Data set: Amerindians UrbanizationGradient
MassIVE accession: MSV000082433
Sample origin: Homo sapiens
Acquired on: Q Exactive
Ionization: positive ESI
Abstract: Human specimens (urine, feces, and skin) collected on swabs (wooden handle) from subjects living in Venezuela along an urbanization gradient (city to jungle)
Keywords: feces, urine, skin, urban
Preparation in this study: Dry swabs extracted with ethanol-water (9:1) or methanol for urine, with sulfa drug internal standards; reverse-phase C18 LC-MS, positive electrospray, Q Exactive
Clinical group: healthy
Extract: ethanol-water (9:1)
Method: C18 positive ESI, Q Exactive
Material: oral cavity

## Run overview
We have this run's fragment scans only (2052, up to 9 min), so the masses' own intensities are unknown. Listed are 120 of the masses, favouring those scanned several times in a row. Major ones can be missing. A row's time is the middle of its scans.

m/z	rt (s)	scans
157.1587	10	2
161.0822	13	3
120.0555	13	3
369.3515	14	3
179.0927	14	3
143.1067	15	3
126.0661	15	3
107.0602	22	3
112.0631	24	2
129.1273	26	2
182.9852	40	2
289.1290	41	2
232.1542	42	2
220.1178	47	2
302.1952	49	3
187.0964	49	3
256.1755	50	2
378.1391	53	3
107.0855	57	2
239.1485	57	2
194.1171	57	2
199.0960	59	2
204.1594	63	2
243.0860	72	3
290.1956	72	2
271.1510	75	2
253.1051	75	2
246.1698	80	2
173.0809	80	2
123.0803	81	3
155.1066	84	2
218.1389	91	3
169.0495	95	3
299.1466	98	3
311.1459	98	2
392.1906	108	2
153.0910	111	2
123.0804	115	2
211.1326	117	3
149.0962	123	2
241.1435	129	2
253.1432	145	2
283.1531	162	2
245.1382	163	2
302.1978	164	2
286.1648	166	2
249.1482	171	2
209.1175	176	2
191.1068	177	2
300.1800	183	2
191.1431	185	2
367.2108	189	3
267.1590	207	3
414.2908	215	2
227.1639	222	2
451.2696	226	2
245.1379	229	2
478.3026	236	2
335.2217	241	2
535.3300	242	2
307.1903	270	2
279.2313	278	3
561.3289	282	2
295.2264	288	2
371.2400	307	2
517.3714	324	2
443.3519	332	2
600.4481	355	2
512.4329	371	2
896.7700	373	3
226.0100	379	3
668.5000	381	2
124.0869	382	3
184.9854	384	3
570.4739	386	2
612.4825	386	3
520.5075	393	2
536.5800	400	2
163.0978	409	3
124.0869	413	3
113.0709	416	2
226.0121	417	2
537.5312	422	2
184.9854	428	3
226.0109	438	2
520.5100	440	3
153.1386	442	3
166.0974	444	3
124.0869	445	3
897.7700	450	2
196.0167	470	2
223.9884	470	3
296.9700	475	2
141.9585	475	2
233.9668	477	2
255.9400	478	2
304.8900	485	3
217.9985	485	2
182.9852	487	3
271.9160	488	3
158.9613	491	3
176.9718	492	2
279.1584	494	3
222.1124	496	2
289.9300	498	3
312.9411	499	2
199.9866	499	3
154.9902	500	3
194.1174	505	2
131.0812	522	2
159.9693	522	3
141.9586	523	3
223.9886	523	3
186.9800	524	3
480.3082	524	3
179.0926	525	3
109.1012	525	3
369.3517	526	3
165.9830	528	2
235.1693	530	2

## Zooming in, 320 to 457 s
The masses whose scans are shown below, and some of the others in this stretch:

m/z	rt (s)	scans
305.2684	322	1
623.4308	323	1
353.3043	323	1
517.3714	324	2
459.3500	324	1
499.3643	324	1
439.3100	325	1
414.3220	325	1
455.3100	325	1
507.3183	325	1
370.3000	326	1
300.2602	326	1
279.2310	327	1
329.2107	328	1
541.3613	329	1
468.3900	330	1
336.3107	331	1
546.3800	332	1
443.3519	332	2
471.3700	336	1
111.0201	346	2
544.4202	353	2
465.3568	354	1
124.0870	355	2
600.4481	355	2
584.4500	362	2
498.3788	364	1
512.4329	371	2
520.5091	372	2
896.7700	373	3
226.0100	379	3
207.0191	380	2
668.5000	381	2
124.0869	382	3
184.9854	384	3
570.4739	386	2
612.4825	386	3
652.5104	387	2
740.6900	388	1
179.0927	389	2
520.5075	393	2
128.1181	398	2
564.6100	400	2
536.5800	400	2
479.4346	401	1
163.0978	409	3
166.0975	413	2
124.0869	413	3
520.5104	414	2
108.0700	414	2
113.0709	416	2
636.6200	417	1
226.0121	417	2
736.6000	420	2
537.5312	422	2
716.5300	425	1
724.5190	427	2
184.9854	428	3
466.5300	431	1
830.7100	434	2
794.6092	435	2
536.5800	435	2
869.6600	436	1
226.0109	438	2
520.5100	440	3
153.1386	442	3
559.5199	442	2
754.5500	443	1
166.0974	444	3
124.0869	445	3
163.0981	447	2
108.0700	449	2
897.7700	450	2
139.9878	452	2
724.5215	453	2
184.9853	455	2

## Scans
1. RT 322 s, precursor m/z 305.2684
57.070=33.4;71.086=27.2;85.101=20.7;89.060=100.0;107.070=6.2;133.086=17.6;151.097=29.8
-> [M+H]+ of C17H36O4; probably 2-[2-(2-undecoxyethoxy)ethoxy]ethanol, CCCCCCCCCCCOCCOCCOCCO or a near isomer. Estimated probability 0.70. Likely class: Organooxygen compounds.
Peaks: 151.097 = C6H15O4+; 107.070 = C4H11O3+; 85.101 = C6H13+; 71.086 = C5H11+; 57.070 = C4H9+

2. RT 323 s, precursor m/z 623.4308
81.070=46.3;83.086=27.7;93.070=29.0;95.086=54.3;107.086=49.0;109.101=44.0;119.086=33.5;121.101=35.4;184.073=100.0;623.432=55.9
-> Tentative formulas, best first: C39H59O6+ 0.65. If right, neutral C39H58O6, [M+H]+. If C39H59O6+: assigned product ions: 119.086 C9H11+, 109.101 C8H13+, 107.086 C8H11+, 95.086 C7H11+, 93.070 C7H9+, 83.086 C6H11+, 81.070 C6H9+.

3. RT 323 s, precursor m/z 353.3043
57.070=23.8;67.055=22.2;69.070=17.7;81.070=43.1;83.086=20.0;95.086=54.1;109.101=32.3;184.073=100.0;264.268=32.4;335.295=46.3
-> Precursor loses H2O to 335.295. Small ions: 109.101 C8H13+, 95.086 C7H11+, 83.086 C6H11+, 81.070 C6H9+, 69.070 C5H9+, 67.055 C5H7+, 57.070 C4H9+.

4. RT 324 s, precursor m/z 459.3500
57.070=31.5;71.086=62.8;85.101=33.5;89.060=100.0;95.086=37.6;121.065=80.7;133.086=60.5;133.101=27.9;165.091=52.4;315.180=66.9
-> Small ions: 95.086 C7H11+, 89.060 C4H9O2+, 85.101 C6H13+, 71.086 C5H11+, 57.070 C4H9+. Possible markers: 89.060 (polyethylene glycol unit).

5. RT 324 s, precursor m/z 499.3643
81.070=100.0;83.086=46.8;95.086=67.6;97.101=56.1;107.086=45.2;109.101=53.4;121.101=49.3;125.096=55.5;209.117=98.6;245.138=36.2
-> Ion formula probably C28H51O7+. This scan alone may not settle the call. Estimated probability 0.67.
Peaks: 245.138 = C12H21O5+; 209.117 = C12H17O3+; 109.101 = C8H13+; 107.086 = C8H11+; 97.101 = C7H13+; 95.086 = C7H11+; 83.086 = C6H11+; 81.070 = C6H9+

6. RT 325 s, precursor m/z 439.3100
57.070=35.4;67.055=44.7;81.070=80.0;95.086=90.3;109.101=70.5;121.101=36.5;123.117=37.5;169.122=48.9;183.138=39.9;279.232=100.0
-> Small ions: 123.117 C9H15+, 109.101 C8H13+, 95.086 C7H11+, 81.070 C6H9+, 67.055 C5H7+, 57.070 C4H9+. Tentative formulas, best first: C23H43N4O2S+ 0.39.

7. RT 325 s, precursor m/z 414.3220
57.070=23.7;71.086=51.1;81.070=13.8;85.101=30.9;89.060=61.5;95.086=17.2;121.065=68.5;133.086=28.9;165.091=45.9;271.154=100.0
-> Tentatively nonoxynol 4, CCCCCCCCCc1ccc(OCCOCCOCCOCCO)cc1 or a related isomer (C23H40O5, [M+NH4]+). Estimated probability 0.51.
Peaks: 271.154 = C14H23O5+; 165.091 = C10H13O2+; 121.065 = C8H9O+; 95.086 = C7H11+; 85.101 = C6H13+; 81.070 = C6H9+; 71.086 = C5H11+; 57.070 = C4H9+

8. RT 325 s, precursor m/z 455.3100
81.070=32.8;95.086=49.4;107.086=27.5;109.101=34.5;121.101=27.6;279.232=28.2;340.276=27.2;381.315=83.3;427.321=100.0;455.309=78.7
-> Small ions: 109.101 C8H13+, 107.086 C8H11+, 95.086 C7H11+, 81.070 C6H9+.

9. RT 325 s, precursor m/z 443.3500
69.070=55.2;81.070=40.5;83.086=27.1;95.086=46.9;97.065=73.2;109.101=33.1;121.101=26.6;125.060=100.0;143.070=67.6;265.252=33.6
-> Ion formula probably C29H47O3+. This scan alone may not settle the call. Estimated probability 0.89.
Peaks: 265.252 = C18H33O+; 143.070 = C7H11O3+; 125.060 = C7H9O2+; 109.101 = C8H13+; 97.065 = C6H9O+; 95.086 = C7H11+; 83.086 = C6H11+; 81.070 = C6H9+; 69.070 = C5H9+

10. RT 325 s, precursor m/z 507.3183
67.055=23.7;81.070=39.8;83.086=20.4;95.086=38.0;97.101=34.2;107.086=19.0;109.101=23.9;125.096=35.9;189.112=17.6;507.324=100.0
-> Small ions: 109.101 C8H13+, 107.086 C8H11+, 97.101 C7H13+, 95.086 C7H11+, 83.086 C6H11+, 81.070 C6H9+, 67.055 C5H7+. Tentative formulas, best first: C25H47O10+ 0.28. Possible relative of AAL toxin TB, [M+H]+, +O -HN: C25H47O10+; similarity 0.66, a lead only.

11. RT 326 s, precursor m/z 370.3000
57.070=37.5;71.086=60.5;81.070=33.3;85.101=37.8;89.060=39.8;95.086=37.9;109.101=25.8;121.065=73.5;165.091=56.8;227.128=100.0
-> Small ions: 109.101 C8H13+, 95.086 C7H11+, 89.060 C4H9O2+, 85.101 C6H13+, 81.070 C6H9+, 71.086 C5H11+, 57.070 C4H9+. Possible markers: 89.060 (polyethylene glycol unit).

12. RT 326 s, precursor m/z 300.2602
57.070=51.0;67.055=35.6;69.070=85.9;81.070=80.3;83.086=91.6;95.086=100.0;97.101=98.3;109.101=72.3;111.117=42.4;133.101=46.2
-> Ion formula probably C18H35O3+. What was isolated is the M+1 isotope of that ion. Estimated probability 0.63.

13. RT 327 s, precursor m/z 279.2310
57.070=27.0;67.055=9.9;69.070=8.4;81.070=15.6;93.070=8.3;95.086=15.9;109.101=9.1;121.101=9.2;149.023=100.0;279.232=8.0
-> Composition C18H31O2+; not identified further. Possibly formed in the source. Much of the strong signal is not assigned to this ion.

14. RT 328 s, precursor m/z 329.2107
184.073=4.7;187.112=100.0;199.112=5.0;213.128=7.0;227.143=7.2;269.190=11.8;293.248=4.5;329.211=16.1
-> Tentatively methyl 7-oxodehydroabietate, COC(=O)C1(C)CCCC2(C)c3ccc(C(C)C)cc3C(=O)CC12 or a related isomer (C21H28O3, [M+H]+). Estimated probability 0.51. Likely class: Prenol lipids.
Candidates for C21H28O3 [M+H]+, with the chance of each: methyl 7-oxodehydroabietate, COC(=O)C1(C)CCCC2(C)c3ccc(C(C)C)cc3C(=O)CC12 (36%); COC(=O)C1(C)CCCC2(C)c3cc(O)c(C(C)C)cc3C=CC12 (6%); C=C(C)c1cc(O)cc2c1CCC1C(C)(C(=O)OC)CCCC21C (5%); none of these (53%)
Peaks: 329.211 = C21H29O3+ precursor; 269.190 = C19H25O+ (C2H4O2 lost); 227.143 = C16H19O+; 213.128 = C15H17O+; 199.112 = C14H15O+; 187.112 = C13H15O+

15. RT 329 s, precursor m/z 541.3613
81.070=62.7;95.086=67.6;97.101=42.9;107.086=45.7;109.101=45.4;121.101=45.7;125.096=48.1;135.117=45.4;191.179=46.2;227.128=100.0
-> Small ions: 135.117 C10H15+, 109.101 C8H13+, 107.086 C8H11+, 97.101 C7H13+, 95.086 C7H11+, 81.070 C6H9+.

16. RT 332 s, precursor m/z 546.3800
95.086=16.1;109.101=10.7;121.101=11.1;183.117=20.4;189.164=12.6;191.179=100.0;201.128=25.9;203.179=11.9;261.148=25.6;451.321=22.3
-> Ion C32H52NO6+, likely [M+NH4]+ of C32H48O6; structure open. Estimated probability 0.92.
Peaks: 451.321 = C30H43O3+; 261.148 = C16H21O3+; 203.179 = C15H23+; 201.128 = C14H17O+; 191.179 = C14H23+; 189.164 = C14H21+; 183.117 = C14H15+; 109.101 = C8H13+; 95.086 = C7H11+

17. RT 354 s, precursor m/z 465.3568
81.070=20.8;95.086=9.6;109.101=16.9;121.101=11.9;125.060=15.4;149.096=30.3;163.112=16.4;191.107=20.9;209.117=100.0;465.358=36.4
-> Ion formula probably C28H49O5+. Possibly formed in the source. Estimated probability 0.81.
Peaks: 465.358 = C28H49O5+ precursor; 209.117 = C12H17O3+; 191.107 = C12H15O2+; 163.112 = C11H15O+; 149.096 = C10H13O+; 125.060 = C7H9O2+; 109.101 = C8H13+; 95.086 = C7H11+; 81.070 = C6H9+

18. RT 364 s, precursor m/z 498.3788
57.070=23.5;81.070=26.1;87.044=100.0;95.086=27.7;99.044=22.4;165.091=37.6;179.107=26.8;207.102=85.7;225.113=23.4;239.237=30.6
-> Ion formula probably C28H52NO6+. Estimated probability 0.59.
Peaks: 239.237 = C16H31O+; 225.113 = C12H17O4+; 207.102 = C12H15O3+; 179.107 = C11H15O2+; 165.091 = C10H13O2+; 99.044 = C5H7O2+; 95.086 = C7H11+; 87.044 = C4H7O2+; 81.070 = C6H9+; 57.070 = C4H9+

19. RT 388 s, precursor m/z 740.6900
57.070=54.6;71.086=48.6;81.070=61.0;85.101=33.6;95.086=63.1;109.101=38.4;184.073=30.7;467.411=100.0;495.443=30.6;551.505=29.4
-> Tentative formulas, best first: C49H90NO3+ 0.67. If right, neutral C49H86O3, [M+NH4]+. If C49H90NO3+: fragment formulas: 109.101 C8H13+, 95.086 C7H11+, 85.101 C6H13+, 81.070 C6H9+, 71.086 C5H11+, 57.070 C4H9+.

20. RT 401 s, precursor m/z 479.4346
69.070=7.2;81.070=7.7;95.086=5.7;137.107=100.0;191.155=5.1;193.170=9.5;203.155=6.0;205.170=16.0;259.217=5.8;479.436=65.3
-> Small ions: 137.107 C8H13N2+, 95.086 C7H11+, 81.070 C6H9+, 69.070 C5H9+. Tentative formulas, best first: C33H55N2+ 0.14.

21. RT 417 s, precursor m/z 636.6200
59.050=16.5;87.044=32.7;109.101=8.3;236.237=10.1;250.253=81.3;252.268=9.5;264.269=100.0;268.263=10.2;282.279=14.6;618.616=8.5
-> Small ions: 109.101 C8H13+, 87.044 C4H7O2+, 59.050 C3H7O+.

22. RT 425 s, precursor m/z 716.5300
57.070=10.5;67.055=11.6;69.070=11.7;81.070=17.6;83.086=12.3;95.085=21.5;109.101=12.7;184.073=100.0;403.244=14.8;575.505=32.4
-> Small ions: 109.101 C8H13+, 95.085 C7H11+, 83.086 C6H11+, 81.070 C6H9+, 69.070 C5H9+, 67.055 C5H7+, 57.070 C4H9+.

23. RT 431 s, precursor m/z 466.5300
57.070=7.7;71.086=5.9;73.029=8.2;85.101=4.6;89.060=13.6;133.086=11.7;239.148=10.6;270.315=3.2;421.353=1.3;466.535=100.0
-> Small ions: 89.060 C4H9O2+, 85.101 C6H13+, 73.029 C3H5O2+, 71.086 C5H11+, 57.070 C4H9+. Possible markers: 89.060 (polyethylene glycol unit).

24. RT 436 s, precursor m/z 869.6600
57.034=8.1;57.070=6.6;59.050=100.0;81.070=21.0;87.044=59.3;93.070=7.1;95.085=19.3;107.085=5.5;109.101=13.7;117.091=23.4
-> Small ions: 117.091 C6H13O2+, 109.101 C8H13+, 107.085 C8H11+, 95.085 C7H11+, 93.070 C7H9+, 87.044 C4H7O2+, 81.070 C6H9+, 59.050 C3H7O+, 57.070 C4H9+, 57.034 C3H5O+.

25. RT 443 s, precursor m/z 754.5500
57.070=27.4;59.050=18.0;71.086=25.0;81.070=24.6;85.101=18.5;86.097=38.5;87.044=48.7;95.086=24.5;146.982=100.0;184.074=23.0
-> Small ions: 95.086 C7H11+, 87.044 C4H7O2+, 86.097 C5H12N+, 85.101 C6H13+, 81.070 C6H9+, 71.086 C5H11+, 59.050 C3H7O+, 57.070 C4H9+.

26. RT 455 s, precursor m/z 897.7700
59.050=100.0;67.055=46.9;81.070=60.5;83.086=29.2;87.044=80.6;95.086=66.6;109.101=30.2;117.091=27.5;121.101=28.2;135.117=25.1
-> Ion formula probably C57H102NO6+.

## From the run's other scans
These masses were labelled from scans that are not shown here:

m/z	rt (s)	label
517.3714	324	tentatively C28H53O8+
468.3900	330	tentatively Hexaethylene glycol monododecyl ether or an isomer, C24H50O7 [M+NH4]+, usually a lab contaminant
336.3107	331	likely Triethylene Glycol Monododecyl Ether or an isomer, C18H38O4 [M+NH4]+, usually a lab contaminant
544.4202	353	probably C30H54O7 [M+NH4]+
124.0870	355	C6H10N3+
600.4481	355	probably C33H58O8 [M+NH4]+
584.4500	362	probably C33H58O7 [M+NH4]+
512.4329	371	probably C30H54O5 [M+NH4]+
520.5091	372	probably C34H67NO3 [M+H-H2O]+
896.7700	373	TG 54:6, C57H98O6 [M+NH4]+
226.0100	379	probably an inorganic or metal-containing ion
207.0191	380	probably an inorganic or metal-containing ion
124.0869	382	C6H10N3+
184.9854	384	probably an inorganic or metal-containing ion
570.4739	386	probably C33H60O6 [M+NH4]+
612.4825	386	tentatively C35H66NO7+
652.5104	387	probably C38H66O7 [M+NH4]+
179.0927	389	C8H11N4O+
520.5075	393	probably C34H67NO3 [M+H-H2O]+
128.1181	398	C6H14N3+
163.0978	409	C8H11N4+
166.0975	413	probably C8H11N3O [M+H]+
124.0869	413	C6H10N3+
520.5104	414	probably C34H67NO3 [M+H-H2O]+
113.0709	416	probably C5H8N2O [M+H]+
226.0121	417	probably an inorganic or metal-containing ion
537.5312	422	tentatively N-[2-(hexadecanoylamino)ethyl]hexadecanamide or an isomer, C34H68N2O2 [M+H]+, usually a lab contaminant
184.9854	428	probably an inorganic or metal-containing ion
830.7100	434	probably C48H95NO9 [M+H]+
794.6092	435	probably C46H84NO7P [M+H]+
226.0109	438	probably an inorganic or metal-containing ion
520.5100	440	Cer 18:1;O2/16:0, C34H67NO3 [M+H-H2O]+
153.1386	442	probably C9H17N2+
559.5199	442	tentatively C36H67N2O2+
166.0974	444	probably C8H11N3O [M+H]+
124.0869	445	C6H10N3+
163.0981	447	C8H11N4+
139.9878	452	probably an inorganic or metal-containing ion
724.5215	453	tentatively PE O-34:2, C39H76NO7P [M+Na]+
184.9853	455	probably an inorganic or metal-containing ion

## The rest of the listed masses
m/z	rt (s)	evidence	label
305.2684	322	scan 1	likely 2-[2-(2-undecoxyethoxy)ethoxy]ethanol or an isomer, C17H36O4 [M+H]+, usually a lab contaminant
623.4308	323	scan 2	unlabelled
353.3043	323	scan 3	unlabelled
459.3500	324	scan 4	unlabelled
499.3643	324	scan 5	tentatively C28H51O7+
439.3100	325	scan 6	unlabelled
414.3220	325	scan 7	tentatively nonoxynol 4 or an isomer, C23H40O5 [M+NH4]+, usually a lab contaminant
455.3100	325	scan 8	unlabelled
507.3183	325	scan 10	unlabelled
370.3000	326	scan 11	unlabelled
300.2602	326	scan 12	perhaps an isotope peak of C18H35O3+
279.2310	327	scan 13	probably C18H31O2+ (the spectrum may be mixed)
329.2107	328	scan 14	tentatively methyl 7-oxodehydroabietate or an isomer, C21H28O3 [M+H]+
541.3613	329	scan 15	unlabelled
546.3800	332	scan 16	probably C32H48O6 [M+NH4]+
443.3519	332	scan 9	tentatively C29H47O3+
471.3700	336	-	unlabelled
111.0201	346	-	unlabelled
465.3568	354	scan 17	tentatively C28H49O5+
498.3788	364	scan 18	tentatively C28H52NO6+
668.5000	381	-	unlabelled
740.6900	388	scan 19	unlabelled
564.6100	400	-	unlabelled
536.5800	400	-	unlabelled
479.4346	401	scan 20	unlabelled
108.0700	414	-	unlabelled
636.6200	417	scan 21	unlabelled
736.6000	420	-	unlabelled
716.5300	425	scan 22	unlabelled
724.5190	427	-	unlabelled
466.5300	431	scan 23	unlabelled
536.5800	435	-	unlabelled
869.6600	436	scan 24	unlabelled
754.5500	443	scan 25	unlabelled
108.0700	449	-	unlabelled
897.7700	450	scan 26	perhaps an isotope peak of C57H102NO6+